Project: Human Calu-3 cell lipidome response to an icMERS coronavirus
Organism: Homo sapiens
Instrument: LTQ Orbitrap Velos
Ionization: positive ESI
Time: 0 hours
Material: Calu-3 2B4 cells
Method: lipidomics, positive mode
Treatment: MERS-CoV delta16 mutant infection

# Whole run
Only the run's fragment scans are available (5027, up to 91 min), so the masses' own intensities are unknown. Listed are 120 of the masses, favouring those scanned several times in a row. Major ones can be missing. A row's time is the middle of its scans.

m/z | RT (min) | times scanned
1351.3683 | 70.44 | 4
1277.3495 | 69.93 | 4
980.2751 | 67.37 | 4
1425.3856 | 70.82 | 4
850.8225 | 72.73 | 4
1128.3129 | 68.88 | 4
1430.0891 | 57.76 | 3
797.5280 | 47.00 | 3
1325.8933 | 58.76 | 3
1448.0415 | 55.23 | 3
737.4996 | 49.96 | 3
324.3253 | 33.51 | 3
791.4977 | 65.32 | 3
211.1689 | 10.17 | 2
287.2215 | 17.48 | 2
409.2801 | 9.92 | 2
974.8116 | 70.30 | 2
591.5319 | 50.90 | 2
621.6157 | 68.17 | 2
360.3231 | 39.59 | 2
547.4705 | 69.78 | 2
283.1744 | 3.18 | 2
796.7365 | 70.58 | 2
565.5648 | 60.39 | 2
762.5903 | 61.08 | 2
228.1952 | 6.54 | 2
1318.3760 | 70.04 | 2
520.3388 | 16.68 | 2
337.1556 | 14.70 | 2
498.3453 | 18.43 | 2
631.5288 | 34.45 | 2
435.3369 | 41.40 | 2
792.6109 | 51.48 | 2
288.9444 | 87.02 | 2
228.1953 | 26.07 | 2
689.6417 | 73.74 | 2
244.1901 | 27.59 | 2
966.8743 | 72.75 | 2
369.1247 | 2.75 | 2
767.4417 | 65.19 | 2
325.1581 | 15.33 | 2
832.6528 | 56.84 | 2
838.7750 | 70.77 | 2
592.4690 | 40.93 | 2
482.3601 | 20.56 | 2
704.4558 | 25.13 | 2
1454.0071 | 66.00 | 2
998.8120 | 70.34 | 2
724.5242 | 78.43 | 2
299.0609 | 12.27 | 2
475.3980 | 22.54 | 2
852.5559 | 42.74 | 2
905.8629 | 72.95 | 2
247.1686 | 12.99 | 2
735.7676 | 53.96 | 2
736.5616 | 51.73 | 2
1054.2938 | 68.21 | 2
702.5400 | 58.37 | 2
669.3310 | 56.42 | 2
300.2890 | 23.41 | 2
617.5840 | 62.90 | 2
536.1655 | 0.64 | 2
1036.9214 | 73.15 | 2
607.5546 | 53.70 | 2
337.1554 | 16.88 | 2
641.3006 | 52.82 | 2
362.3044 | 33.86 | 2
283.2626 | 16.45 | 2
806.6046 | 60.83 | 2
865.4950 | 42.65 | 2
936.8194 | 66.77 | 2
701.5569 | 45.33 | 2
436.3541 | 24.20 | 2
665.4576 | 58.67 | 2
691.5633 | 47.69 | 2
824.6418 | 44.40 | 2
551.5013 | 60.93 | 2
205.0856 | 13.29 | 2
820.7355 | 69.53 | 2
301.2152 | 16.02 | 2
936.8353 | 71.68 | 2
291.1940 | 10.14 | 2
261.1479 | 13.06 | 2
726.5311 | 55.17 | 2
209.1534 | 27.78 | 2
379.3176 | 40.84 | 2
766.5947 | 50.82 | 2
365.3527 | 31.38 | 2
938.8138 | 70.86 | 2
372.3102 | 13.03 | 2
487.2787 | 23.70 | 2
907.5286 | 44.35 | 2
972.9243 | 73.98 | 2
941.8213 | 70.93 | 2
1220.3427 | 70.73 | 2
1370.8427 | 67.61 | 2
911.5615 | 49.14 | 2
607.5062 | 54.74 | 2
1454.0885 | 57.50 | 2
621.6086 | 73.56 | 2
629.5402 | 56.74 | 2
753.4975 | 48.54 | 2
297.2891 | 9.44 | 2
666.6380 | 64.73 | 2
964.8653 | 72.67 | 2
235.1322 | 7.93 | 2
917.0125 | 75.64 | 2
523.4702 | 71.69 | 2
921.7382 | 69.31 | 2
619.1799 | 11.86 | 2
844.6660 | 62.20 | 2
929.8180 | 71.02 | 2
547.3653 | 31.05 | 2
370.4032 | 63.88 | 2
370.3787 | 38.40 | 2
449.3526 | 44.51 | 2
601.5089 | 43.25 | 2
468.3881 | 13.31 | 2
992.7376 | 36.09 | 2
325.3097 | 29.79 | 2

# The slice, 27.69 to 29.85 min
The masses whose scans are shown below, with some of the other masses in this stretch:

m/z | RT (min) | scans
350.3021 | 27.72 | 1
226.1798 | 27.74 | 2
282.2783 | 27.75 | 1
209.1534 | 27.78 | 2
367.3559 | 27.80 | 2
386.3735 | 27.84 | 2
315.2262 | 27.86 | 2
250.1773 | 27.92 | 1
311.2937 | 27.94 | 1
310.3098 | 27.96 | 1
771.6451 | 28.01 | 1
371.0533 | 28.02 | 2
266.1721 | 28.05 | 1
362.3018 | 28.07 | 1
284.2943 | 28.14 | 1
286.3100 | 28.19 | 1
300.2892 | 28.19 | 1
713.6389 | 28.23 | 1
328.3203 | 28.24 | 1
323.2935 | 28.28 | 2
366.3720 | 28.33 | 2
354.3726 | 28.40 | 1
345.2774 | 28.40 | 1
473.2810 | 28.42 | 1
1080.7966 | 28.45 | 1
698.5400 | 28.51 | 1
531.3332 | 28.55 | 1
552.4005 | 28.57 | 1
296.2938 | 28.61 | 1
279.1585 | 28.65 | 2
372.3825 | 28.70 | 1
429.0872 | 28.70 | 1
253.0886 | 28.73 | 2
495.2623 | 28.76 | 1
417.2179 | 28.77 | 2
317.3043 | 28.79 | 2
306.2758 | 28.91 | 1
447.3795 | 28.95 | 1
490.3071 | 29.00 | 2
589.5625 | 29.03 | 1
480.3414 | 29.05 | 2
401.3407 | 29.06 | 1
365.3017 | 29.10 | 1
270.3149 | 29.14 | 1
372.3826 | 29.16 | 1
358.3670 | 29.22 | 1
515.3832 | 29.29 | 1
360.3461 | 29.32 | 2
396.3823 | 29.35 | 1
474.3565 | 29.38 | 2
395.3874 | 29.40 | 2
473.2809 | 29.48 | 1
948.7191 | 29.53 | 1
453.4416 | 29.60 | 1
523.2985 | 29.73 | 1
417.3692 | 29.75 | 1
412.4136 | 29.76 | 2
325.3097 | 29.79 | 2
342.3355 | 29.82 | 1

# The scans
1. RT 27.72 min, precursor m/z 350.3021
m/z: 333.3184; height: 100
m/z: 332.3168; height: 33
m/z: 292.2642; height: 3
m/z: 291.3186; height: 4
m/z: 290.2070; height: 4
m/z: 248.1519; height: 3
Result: Best ion formula, uncertain: C20H41NNaO2+. Another ion of the same compound would help confirm this. Some main peaks are unassigned, so the spectrum may be mixed.

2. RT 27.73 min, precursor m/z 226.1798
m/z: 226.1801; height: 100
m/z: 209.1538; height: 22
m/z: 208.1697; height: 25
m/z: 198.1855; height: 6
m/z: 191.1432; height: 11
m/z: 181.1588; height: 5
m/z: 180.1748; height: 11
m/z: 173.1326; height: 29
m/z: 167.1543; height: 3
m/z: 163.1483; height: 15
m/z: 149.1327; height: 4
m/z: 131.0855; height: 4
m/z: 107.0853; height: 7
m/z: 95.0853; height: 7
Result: Ion formula C13H24NO2+; adduct and structure open.
Annotated peaks:
226.1801 C13H24NO2+ precursor
209.1538 C13H21O2+
208.1697 C13H22NO+
198.1855 C12H24NO+
191.1432 C13H19O+
181.1588 C12H21O+
180.1748 C12H22N+
173.1326 C13H17+
163.1483 C12H19+
149.1327 C11H17+
131.0855 C10H11+
107.0853 C8H11+
95.0853 C7H11+

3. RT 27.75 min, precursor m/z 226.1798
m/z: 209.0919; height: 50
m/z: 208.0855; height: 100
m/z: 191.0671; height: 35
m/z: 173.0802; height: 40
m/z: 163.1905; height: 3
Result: Ion formula C13H24NO2+; adduct and structure open. This scan alone may not settle the call. Some main peaks are unassigned, so the spectrum may be mixed.

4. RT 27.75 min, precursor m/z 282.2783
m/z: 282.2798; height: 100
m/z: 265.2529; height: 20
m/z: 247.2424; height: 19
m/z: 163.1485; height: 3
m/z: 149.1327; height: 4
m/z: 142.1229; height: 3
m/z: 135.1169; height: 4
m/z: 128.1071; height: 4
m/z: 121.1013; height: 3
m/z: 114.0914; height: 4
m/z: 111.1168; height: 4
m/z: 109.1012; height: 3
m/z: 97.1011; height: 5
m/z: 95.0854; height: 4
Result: Lipid FA 18:1 amide (C18H35NO, [M+H]+), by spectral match.
Annotated peaks:
282.2798 C18H36NO+ precursor
265.2529 C18H33O+
247.2424 C18H31+
149.1327 C11H17+
142.1229 C8H16NO+
135.1169 C10H15+
128.1071 C7H14NO+
121.1013 C9H13+
114.0914 C6H12NO+
111.1168 C8H15+
109.1012 C8H13+
97.1011 C7H13+
95.0854 C7H11+

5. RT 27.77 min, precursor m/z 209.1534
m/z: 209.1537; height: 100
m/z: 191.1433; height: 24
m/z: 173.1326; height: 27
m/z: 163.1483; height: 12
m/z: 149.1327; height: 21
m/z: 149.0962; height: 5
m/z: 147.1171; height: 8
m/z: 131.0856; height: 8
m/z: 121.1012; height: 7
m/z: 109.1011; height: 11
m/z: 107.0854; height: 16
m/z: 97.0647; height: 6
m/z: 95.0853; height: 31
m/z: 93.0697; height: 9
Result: Ion formula C13H21O2+; adduct and structure open.
Annotated peaks:
209.1537 C13H21O2+ precursor
191.1433 C13H19O+
173.1326 C13H17+
163.1483 C12H19+
149.1327 C11H17+
149.0962 C10H13O+
147.1171 C11H15+
131.0856 C10H11+
121.1012 C9H13+
109.1011 C8H13+
107.0854 C8H11+
97.0647 C6H9O+
95.0853 C7H11+
93.0697 C7H9+

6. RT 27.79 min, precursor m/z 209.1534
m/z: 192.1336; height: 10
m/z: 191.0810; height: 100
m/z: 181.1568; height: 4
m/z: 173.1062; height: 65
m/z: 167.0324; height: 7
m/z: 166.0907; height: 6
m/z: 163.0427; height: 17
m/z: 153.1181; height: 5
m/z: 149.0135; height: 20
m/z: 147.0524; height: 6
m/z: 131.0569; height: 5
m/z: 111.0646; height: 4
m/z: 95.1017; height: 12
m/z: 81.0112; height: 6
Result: Ion formula C13H21O2+; adduct and structure open. This scan alone may not settle the call. Some main peaks are unassigned, so the spectrum may be mixed.

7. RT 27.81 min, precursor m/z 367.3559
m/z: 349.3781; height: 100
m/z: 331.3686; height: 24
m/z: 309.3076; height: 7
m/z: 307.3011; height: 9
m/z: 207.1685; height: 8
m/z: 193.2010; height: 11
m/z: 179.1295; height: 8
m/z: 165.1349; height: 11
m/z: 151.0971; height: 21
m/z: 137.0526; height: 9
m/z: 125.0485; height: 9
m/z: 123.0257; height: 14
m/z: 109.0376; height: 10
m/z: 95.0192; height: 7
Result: Best ion formula, uncertain: C24H47O2+. Some main peaks are unassigned, so the spectrum may be mixed.

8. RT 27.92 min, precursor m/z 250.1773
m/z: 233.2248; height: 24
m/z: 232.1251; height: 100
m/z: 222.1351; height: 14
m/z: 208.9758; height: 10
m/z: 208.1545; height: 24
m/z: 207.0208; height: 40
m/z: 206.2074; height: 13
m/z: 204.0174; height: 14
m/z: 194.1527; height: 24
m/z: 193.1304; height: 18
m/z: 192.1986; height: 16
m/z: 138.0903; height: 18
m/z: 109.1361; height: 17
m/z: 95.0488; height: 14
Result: Ion formula C13H25NNaO2+; adduct and structure open. Another ion of the same compound would help confirm this. Some main peaks are unassigned, so the spectrum may be mixed.

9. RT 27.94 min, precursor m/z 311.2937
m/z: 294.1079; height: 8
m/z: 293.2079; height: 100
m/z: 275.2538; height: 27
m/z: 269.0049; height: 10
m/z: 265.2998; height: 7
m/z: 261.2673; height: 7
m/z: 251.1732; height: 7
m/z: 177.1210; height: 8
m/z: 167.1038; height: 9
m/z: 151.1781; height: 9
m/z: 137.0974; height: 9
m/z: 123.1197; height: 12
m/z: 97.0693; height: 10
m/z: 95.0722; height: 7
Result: Best ion formula, uncertain: C20H39O2+. Some main peaks are unassigned, so the spectrum may be mixed.

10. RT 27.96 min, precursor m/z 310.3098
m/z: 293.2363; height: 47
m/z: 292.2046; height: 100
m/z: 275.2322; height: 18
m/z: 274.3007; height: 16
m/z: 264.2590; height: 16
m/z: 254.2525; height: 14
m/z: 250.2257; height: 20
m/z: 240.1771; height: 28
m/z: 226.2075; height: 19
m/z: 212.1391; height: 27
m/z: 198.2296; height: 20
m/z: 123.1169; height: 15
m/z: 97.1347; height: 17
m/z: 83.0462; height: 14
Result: Best ion formula, uncertain: C20H40NO+. Another ion of the same compound would help confirm this. Some main peaks are unassigned, so the spectrum may be mixed.

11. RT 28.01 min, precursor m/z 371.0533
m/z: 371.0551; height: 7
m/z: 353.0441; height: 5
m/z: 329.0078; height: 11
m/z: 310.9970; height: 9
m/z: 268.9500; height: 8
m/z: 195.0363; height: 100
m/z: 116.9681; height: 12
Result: Reads as metal adduct ion.

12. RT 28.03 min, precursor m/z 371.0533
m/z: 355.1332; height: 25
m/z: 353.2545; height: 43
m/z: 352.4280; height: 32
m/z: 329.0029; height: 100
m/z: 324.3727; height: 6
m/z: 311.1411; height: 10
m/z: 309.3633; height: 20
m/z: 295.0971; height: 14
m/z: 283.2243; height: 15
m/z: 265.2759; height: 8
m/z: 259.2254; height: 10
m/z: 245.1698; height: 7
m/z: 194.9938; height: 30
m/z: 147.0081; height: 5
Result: Reads as metal adduct ion. This scan alone may not settle the call.

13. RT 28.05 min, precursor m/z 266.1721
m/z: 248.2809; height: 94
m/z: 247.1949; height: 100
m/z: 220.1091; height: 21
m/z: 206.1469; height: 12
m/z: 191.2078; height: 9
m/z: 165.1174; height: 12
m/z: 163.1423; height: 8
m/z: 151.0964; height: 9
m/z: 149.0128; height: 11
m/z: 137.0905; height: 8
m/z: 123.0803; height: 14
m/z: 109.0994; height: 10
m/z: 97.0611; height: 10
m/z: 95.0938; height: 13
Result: Ion formula C13H25NNaO3+; adduct and structure open. Another ion of the same compound would help confirm this. Some main peaks are unassigned, so the spectrum may be mixed.

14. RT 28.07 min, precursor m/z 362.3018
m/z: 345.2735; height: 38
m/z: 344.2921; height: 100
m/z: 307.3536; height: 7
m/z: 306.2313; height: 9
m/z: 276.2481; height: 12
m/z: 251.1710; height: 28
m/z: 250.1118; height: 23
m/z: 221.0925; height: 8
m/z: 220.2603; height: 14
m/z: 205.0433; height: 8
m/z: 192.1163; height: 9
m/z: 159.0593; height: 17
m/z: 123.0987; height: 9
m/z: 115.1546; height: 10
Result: Best ion formula, uncertain: C21H41NNaO2+. Another ion of the same compound would help confirm this.

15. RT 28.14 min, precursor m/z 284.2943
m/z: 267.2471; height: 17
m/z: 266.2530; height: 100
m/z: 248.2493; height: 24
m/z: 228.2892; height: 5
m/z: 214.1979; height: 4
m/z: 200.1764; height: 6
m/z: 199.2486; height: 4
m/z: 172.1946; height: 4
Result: Best ion formula, uncertain: C18H38NO+. Some main peaks are unassigned, so the spectrum may be mixed.

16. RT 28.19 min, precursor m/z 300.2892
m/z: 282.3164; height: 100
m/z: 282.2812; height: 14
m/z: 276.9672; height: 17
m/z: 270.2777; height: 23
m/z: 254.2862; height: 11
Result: Ion formula C18H38NO2+; adduct and structure open.

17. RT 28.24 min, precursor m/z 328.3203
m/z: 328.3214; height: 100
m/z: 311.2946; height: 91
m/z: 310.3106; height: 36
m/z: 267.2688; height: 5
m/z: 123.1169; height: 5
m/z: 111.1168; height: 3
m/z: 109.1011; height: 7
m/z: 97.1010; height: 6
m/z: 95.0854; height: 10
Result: [M+H]+ of C20H41NO2; probably NAE 18:0, CCCCCCCCCCCCCCCCCC(=O)NCCO or a near isomer.
Annotated peaks:
328.3214 C20H42NO2+ precursor
311.2946 C20H39O2+
310.3106 C20H40NO+
267.2688 C18H35O+
123.1169 C9H15+
109.1011 C8H13+
97.1010 C7H13+
95.0854 C7H11+

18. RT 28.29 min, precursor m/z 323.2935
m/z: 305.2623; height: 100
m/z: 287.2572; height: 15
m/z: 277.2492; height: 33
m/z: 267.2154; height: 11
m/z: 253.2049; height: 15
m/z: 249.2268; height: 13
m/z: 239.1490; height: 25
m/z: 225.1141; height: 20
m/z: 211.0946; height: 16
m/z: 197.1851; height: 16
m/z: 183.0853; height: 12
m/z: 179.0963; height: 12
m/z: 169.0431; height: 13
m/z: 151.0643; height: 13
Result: Ion formula C21H39O2+; adduct and structure open. This scan alone may not settle the call. Some main peaks are unassigned, so the spectrum may be mixed.

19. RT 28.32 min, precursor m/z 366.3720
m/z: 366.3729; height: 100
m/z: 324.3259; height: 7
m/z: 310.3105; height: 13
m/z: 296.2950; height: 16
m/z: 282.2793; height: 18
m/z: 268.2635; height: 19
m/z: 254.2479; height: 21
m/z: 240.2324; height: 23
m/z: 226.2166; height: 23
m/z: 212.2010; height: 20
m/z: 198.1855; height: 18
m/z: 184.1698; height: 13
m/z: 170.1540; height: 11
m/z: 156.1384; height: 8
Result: Ion C24H48NO+, likely [M+H]+ of C24H47NO; structure open.
Annotated peaks:
366.3729 C24H48NO+ precursor
324.3259 C21H42NO+
310.3105 C20H40NO+
296.2950 C19H38NO+
282.2793 C18H36NO+
268.2635 C17H34NO+
254.2479 C16H32NO+
240.2324 C15H30NO+
226.2166 C14H28NO+
212.2010 C13H26NO+
198.1855 C12H24NO+
184.1698 C11H22NO+
170.1540 C10H20NO+
156.1384 C9H18NO+

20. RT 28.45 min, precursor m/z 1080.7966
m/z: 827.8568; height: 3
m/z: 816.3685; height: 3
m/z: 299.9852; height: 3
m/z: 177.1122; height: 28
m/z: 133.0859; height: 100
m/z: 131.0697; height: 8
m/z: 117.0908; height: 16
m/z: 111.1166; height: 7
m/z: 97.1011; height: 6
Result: Ion C54H114NO19+, likely [M+NH4]+ of C54H110O19; structure open.
Annotated peaks:
177.1122 C8H17O4+
133.0859 C6H13O3+
131.0697 C6H11O3+
117.0908 C6H13O2+
111.1166 C8H15+
97.1011 C7H13+
Structure candidates for C54H110O19 [M+NH4]+, most likely first:
CCCCCCCCCCCCCCCCCCOCCOCCOCCOCCOCCOCCOCCOCCOCCOCCOCCOCCOCCOCCOCCOCCOCCOCCO 0.50
not listed 0.50

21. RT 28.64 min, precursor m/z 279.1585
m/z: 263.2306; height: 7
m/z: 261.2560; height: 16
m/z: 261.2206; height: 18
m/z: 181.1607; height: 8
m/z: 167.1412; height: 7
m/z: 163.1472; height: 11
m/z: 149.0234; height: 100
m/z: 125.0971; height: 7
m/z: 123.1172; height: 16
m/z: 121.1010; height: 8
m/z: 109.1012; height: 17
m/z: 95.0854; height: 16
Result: Ion C16H23O4+, likely [M+H]+ of C16H22O4; structure open.
Annotated peaks:
149.0234 C8H5O3+
125.0971 C8H13O+
123.1172 C9H15+
121.1010 C9H13+
109.1012 C8H13+
95.0854 C7H11+

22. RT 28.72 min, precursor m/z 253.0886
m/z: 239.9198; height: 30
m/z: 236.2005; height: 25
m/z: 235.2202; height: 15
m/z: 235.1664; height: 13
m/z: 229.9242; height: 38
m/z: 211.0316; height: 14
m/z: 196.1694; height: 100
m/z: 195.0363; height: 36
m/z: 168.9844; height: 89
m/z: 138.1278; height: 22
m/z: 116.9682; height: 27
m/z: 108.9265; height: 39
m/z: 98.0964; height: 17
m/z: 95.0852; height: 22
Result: Low-mass fragments fit 95.0852 C7H11+. No formula scored well. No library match.

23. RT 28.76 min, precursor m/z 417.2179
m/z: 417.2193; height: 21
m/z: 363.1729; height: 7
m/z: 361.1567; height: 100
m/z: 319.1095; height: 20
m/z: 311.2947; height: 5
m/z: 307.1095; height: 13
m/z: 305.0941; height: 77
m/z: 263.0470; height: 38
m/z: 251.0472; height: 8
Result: Precursor loses C4H8 to 361.1567. Ranked ion formulas (unconfirmed): C24H34O4P+ 0.42. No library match.

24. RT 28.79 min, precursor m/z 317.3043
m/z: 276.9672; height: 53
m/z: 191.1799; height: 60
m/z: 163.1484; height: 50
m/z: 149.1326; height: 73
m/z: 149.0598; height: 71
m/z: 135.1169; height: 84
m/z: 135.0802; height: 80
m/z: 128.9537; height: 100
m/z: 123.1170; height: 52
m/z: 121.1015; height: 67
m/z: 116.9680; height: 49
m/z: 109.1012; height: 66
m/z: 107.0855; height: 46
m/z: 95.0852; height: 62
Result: Best ion formula, uncertain: C19H41O3+. This scan alone may not settle the call.

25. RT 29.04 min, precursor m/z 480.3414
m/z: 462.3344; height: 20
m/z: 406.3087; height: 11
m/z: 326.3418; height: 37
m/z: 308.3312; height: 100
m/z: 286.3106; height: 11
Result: Probably LPE O-19:1, C24H50NO6P, as [M+H]+.
Annotated peaks:
462.3344 C24H49NO5P+
406.3087 C21H45NO4P+
326.3418 C21H44NO+
308.3312 C21H42N+
286.3106 C18H40NO+

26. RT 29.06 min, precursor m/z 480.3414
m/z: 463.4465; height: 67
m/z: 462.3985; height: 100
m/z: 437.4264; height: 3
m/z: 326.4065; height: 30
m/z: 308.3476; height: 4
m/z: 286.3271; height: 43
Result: Ion formula C24H51NO6P+; adduct and structure open. This scan alone may not settle the call. Some main peaks are unassigned, so the spectrum may be mixed.

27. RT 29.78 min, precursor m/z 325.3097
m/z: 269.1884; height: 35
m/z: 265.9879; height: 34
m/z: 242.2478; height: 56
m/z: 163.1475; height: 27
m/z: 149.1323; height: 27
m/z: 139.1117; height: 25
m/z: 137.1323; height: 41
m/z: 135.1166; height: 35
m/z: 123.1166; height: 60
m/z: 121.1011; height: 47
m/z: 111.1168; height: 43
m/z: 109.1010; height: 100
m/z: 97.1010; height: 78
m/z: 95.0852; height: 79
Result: Ion C21H41O2+, likely [M+H]+ of C21H40O2; structure open.
Annotated peaks:
163.1475 C12H19+
149.1323 C11H17+
139.1117 C9H15O+
137.1323 C10H17+
135.1166 C10H15+
123.1166 C9H15+
121.1011 C9H13+
111.1168 C8H15+
109.1010 C8H13+
97.1010 C7H13+
95.0852 C7H11+

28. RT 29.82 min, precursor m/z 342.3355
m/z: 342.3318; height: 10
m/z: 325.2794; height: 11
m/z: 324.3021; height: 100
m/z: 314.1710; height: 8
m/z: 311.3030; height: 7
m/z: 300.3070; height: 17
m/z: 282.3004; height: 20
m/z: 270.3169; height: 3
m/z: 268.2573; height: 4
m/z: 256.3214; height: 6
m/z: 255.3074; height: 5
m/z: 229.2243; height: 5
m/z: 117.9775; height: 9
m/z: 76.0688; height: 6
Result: Best ion formula, uncertain: C21H44NO2+.

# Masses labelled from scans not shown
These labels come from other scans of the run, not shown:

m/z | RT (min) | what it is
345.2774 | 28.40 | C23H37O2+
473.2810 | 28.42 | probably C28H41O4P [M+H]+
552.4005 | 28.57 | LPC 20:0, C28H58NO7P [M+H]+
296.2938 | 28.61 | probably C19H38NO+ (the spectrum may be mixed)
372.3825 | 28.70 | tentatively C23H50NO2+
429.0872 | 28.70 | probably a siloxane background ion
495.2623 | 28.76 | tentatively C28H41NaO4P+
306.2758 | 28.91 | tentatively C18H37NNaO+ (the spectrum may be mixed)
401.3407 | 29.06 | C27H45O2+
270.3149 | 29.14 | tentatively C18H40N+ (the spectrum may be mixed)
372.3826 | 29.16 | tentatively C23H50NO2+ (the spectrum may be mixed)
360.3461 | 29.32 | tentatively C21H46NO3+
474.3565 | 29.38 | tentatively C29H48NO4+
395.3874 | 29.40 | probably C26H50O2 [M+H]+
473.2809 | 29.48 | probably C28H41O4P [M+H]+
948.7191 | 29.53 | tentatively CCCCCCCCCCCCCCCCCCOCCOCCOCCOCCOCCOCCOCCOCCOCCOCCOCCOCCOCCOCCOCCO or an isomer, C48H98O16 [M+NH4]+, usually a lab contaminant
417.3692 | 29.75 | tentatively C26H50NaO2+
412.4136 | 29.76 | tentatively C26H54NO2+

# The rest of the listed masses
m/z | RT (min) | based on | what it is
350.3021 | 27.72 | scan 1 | tentatively C20H41NNaO2+ (the spectrum may be mixed)
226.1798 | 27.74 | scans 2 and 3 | C13H24NO2+
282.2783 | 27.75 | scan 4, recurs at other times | putatively FA 18:1 amide, C18H35NO [M+H]+, usually a lab contaminant (perhaps background, or a peak's tail)
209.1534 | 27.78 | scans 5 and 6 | C13H21O2+
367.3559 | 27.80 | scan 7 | tentatively C24H47O2+ (the spectrum may be mixed)
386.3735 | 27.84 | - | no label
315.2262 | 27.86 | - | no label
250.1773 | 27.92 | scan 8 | probably C13H25NNaO2+ (the spectrum may be mixed)
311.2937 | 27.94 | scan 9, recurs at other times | tentatively C20H39O2+ (the spectrum may be mixed) (perhaps background, or a peak's tail)
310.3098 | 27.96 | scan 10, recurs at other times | tentatively C20H40NO+ (the spectrum may be mixed) (perhaps background, or a peak's tail)
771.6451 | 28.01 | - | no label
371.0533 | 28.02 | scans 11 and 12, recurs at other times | probably a metal adduct ion (perhaps background, or a peak's tail)
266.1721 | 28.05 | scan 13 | probably C13H25NNaO3+ (the spectrum may be mixed)
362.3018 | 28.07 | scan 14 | tentatively C21H41NNaO2+
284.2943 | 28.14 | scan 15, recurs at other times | tentatively C18H38NO+ (the spectrum may be mixed) (perhaps background, or a peak's tail)
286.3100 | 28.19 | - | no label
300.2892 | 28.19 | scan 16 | probably C18H38NO2+
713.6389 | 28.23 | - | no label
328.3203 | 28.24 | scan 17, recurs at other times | likely NAE 18:0 or an isomer, C20H41NO2 [M+H]+ (perhaps background, or a peak's tail)
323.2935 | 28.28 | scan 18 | probably C21H39O2+ (the spectrum may be mixed)
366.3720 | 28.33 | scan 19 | probably C24H47NO [M+H]+
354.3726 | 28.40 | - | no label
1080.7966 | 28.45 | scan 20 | probably C54H110O19 [M+NH4]+
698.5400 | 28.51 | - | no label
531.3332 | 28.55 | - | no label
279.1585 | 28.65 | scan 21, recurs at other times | probably C16H22O4 [M+H]+ (perhaps background, or a peak's tail)
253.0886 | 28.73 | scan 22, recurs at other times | no label (perhaps background, or a peak's tail)
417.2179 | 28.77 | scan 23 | no label
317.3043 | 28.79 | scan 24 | tentatively C19H41O3+
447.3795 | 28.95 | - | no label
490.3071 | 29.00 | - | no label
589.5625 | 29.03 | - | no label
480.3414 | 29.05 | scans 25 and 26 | likely LPE O-19:1, C24H50NO6P [M+H]+
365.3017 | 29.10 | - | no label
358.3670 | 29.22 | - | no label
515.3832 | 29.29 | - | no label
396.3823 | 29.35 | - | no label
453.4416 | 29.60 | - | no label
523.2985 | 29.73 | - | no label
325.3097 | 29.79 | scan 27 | probably C21H40O2 [M+H]+
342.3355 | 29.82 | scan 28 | tentatively C21H44NO2+